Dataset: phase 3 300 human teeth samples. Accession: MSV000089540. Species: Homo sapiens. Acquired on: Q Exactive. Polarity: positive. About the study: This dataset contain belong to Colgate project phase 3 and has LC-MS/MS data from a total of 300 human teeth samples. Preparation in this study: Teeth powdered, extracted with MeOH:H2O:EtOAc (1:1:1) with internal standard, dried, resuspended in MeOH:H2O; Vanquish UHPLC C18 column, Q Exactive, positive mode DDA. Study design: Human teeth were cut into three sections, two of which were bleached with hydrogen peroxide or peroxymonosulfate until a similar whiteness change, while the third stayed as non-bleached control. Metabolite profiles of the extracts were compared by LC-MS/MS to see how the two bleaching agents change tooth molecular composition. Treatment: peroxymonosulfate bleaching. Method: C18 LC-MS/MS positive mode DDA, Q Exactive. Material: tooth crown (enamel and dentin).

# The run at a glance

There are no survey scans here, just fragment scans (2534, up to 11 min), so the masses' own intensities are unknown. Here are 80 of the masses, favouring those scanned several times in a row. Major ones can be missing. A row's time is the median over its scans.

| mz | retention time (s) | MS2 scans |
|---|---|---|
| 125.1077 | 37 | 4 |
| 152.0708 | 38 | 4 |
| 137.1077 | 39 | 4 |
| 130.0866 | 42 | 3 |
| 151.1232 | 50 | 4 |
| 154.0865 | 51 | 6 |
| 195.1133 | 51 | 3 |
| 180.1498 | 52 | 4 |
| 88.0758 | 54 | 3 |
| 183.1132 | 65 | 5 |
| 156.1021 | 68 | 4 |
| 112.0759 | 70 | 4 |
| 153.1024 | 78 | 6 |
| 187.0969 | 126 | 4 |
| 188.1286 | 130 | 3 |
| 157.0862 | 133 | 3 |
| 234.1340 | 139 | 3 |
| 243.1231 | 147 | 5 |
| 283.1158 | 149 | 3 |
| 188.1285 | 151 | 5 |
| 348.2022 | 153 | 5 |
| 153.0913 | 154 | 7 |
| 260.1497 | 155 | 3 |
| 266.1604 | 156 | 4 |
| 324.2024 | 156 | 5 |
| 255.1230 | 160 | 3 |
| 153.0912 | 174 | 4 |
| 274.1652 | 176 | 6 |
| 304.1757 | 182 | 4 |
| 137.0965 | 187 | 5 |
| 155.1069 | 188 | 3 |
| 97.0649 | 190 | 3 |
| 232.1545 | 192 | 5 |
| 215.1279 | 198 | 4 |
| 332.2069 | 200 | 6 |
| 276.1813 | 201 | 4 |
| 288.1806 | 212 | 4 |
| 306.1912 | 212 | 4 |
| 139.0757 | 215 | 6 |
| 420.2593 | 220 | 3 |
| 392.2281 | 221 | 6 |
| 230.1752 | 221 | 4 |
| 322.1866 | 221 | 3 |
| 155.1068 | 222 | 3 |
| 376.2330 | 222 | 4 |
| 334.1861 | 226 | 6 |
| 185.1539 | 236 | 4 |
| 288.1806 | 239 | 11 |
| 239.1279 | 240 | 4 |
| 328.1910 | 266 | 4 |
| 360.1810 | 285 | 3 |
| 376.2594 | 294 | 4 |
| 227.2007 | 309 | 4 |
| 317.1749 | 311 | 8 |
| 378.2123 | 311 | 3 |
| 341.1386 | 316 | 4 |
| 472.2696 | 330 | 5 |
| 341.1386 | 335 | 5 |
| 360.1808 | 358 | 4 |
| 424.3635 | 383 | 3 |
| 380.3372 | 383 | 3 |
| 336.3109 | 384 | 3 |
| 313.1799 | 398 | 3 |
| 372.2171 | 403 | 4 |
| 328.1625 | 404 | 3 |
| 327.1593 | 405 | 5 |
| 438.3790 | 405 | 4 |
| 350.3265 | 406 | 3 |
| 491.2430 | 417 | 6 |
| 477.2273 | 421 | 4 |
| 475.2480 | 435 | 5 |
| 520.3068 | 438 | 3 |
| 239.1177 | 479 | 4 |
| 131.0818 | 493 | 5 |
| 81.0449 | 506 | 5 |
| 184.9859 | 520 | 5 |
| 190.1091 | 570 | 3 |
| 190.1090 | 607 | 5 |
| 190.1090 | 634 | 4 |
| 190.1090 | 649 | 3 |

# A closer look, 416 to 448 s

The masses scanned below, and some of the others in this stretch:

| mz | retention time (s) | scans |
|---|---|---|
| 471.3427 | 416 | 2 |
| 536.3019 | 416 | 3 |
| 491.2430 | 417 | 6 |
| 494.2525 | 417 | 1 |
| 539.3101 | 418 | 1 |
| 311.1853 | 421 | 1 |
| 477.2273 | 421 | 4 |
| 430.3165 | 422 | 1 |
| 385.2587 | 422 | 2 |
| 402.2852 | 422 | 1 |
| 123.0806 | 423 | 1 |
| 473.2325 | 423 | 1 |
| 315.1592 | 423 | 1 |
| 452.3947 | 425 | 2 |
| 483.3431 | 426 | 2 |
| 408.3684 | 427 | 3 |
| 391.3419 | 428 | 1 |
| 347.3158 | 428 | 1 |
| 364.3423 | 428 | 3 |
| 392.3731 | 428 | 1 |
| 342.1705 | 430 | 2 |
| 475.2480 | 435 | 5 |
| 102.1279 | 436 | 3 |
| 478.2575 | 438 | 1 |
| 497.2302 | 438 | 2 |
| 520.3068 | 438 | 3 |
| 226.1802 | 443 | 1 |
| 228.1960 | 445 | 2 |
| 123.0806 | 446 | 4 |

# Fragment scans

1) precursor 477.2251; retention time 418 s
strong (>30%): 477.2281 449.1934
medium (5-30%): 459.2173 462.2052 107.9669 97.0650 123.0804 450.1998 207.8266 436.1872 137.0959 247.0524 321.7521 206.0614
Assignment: Neutral losses: C2H4 to 449.1934. Low-mass fragments fit 97.0650 C6H9O+.

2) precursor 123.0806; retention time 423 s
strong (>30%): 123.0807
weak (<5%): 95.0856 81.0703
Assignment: Ion C8H11O+, likely [M+H]+ of C8H10O; structure open. Confidence 0.88.
Fragment ions:
- 81.0703 C6H9+ (loss of C2H2O)
- 95.0856 C7H11+ (loss of CO)
Possible structures for C8H10O [M+H]+ (probability):
- 2,6-Xylenol, Cc1cccc(C)c1O, p=0.17
- 2,3-dimethylphenol, Cc1cccc(O)c1C, p=0.08
- 3,4-Xylenol, Cc1ccc(O)cc1C, p=0.06
- 2-Phenylethanol, OCCc1ccccc1, p=0.05
- 2,4-dimethylphenol, Cc1ccc(O)c(C)c1, p=0.05
- none of these, p=0.59

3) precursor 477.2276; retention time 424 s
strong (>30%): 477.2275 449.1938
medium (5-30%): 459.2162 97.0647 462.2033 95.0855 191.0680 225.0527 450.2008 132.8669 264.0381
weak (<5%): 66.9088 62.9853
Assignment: Low-mass fragments fit 97.0647 C6H9O+, 95.0855 C7H11+.

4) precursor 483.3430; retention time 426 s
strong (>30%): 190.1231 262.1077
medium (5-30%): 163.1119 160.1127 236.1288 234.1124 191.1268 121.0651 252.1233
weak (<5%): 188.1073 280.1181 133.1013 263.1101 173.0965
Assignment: Best ion formula, uncertain: C26H47N2O6+. Another ion of the same compound would help confirm this. Confidence 0.75.
Fragment ions:
- 121.0651 C8H9O+
- 133.1013 C10H13+
- 160.1127 C11H14N+
- 163.1119 C11H15O+
- 188.1073 C12H14NO+
- 190.1231 C12H16NO+
- 234.1124 C13H16NO3+
- 236.1288 C13H18NO3+
- 252.1233 C13H18NO4+
- 262.1077 C14H16NO4+

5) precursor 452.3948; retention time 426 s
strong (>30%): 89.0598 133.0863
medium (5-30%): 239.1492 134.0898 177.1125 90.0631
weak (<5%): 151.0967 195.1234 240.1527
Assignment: [M+NH4]+ of C24H50O6; probably CCCCCCCCCCCCCCOCCOCCOCCOCCOCCO or a near isomer. Confidence 0.74.
Fragment ions:
- 151.0967 C6H15O4+
- 195.1234 C8H19O5+
- 239.1492 C10H23O6+

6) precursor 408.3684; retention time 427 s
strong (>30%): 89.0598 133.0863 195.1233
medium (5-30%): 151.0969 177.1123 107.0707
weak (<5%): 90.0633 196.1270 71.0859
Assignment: Tentatively 2-[2-[2-(2-tetradecoxyethoxy)ethoxy]ethoxy]ethanol, CCCCCCCCCCCCCCOCCOCCOCCOCCO or a related isomer (C22H46O5, [M+NH4]+). Confidence 0.65. Likely class: Organooxygen compounds.
Fragment ions:
- 107.0707 C4H11O3+
- 151.0969 C6H15O4+
- 195.1233 C8H19O5+

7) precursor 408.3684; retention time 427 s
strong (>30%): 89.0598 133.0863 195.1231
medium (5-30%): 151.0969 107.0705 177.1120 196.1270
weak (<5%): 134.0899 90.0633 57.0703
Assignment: Tentatively 2-[2-[2-(2-tetradecoxyethoxy)ethoxy]ethoxy]ethanol, CCCCCCCCCCCCCCOCCOCCOCCOCCO or a related isomer (C22H46O5, [M+NH4]+). Confidence 0.65. Likely class: Organooxygen compounds.
Fragment ions:
- 107.0705 C4H11O3+
- 151.0969 C6H15O4+
- 195.1231 C8H19O5+

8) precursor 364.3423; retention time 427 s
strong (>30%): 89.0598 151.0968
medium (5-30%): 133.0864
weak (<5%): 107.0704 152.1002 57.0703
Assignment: Tentatively 2-[2-(2-tetradecoxyethoxy)ethoxy]ethanol, CCCCCCCCCCCCCCOCCOCCOCCO or a related isomer (C20H42O4, [M+NH4]+). Confidence 0.60.
Fragment ions:
- 107.0704 C4H11O3+
- 151.0968 C6H15O4+

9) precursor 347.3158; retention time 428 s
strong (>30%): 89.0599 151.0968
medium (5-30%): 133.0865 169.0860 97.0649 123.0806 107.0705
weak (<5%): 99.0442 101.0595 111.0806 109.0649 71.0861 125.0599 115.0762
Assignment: Appears at about the same time as scan 8, and the two masses fit one molecule, C20H42O4, as [M+NH4]+ there and [M+H]+ here. Tentatively 2-[2-(2-tetradecoxyethoxy)ethoxy]ethanol, CCCCCCCCCCCCCCOCCOCCOCCO or a related isomer (C20H42O4, [M+H]+). Confidence 0.55. Likely class: Organooxygen compounds.
Fragment ions:
- 97.0649 C6H9O+
- 99.0442 C5H7O2+
- 101.0595 C5H9O2+
- 107.0705 C4H11O3+
- 109.0649 C7H9O+
- 111.0806 C7H11O+
- 151.0968 C6H15O4+

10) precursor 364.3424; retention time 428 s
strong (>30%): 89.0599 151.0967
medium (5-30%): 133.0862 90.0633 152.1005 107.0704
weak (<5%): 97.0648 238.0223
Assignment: Tentatively 2-[2-(2-tetradecoxyethoxy)ethoxy]ethanol, CCCCCCCCCCCCCCOCCOCCOCCO or a related isomer (C20H42O4, [M+NH4]+). Confidence 0.59.
Fragment ions:
- 107.0704 C4H11O3+
- 151.0967 C6H15O4+

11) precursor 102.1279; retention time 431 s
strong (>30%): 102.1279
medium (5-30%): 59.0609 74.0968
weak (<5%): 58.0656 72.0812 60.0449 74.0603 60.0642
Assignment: Ion formula C6H16N+; adduct and structure open. Confidence 0.97.
Fragment ions:
- 58.0656 C3H8N+ (loss of C3H8)
- 72.0812 C4H10N+ (loss of C2H6)
- 74.0968 C4H12N+ (loss of C2H4)
- 102.1279 precursor

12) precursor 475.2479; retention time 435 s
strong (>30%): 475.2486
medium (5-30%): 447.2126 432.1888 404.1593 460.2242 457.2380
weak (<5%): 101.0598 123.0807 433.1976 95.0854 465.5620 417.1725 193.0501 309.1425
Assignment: Neutral losses: H2O to 457.2380. Low-mass fragments fit 101.0598 C5H9O2+, 95.0854 C7H11+.

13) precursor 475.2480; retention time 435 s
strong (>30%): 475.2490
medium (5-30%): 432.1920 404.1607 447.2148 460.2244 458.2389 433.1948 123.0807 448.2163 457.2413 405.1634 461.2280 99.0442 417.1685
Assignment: Low-mass fragments fit 99.0442 C5H7O2+.

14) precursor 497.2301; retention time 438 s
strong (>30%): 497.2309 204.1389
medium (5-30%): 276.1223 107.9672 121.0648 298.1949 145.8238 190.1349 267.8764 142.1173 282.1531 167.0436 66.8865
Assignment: Tentative formulas, best first: C22H38N2NaO7S+ 0.12. Low-mass fragments fit 121.0648 C8H9O+.

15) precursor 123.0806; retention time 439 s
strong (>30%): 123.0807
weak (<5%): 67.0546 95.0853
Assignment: Ion C8H11O+, likely [M+H]+ of C8H10O; structure open. A better scan would help confirm this. Confidence 0.73.
Fragment ions:
- 67.0546 C5H7+ (loss of C3H4O)
- 95.0853 C7H11+ (loss of CO)
Possible structures for C8H10O [M+H]+ (probability):
- 2-Phenylethanol, OCCc1ccccc1, p=0.13
- 2,6-Xylenol, Cc1cccc(C)c1O, p=0.06
- 2,3-dimethylphenol, Cc1cccc(O)c1C, p=0.03
- 2,4-dimethylphenol, Cc1ccc(O)c(C)c1, p=0.03
- 2-Ethylphenol, CCc1ccccc1O, p=0.03
- none of these, p=0.72

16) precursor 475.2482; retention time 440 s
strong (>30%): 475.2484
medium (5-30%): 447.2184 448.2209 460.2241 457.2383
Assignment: Best ion formula, uncertain: C30H35O5+. Another ion of the same compound would help confirm this. Confidence 0.53.
Fragment ions:
- 447.2184 C28H31O5+ (loss of C2H4)
- 457.2383 C30H33O4+ (loss of H2O)
- 460.2241 C29H32O5+•
- 475.2484 precursor

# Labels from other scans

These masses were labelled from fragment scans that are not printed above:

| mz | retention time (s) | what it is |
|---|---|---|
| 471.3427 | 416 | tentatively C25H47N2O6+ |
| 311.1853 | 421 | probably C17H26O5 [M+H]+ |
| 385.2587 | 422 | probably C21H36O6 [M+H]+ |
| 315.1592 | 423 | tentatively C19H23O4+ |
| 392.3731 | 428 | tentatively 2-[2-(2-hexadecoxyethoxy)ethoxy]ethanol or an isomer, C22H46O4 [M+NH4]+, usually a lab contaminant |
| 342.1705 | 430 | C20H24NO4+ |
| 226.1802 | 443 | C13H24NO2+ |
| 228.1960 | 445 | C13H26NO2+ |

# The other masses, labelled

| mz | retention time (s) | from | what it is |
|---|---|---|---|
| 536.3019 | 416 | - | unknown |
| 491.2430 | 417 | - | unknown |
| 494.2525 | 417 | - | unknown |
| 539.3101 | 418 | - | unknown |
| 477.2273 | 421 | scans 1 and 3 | unknown |
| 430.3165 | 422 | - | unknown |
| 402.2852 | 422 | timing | probably [M+NH4]+ of the molecule that gives 385.2587 (C21H36O6) |
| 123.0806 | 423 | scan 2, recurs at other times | probably C8H10O [M+H]+ (perhaps background, or a peak's tail) |
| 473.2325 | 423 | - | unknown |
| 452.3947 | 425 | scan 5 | likely CCCCCCCCCCCCCCOCCOCCOCCOCCOCCO or an isomer, C24H50O6 [M+NH4]+, usually a lab contaminant |
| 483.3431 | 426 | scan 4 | tentatively C26H47N2O6+ |
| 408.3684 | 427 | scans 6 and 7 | tentatively 2-[2-[2-(2-tetradecoxyethoxy)ethoxy]ethoxy]ethanol or an isomer, C22H46O5 [M+NH4]+, usually a lab contaminant |
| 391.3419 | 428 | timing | probably [M+H]+ of the molecule that gives 408.3684 (C22H46O5), usually a lab contaminant |
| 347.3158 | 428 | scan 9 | tentatively 2-[2-(2-tetradecoxyethoxy)ethoxy]ethanol or an isomer, C20H42O4 [M+H]+, usually a lab contaminant |
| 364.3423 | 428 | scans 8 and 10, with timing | probably [M+NH4]+ of the molecule that gives 347.3158 (tentatively 2-[2-(2-tetradecoxyethoxy)ethoxy]ethanol or an isomer), usually a lab contaminant |
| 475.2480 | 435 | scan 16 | tentatively C30H35O5+ |
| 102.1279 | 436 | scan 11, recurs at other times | C6H16N+ (perhaps background, or a peak's tail) |
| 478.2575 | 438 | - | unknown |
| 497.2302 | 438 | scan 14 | unknown |
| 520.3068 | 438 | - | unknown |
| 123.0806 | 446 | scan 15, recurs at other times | probably C8H10O [M+H]+ (perhaps background, or a peak's tail) |

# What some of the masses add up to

- At 422 s, 2 masses probably come from one molecule, C21H36O6: 385.2587 [M+H]+ and 402.2852 [M+NH4]+.
- At 427 s, 2 masses probably come from one molecule, tentatively 2-[2-[2-(2-tetradecoxyethoxy)ethoxy]ethoxy]ethanol or an isomer (C22H46O5), usually a lab contaminant: 408.3684 [M+NH4]+ and 391.3419 [M+H]+.
- At 428 s, 2 masses probably come from one molecule, tentatively 2-[2-(2-tetradecoxyethoxy)ethoxy]ethanol or an isomer (C20H42O4), usually a lab contaminant: 347.3158 [M+H]+ and 364.3423 [M+NH4]+.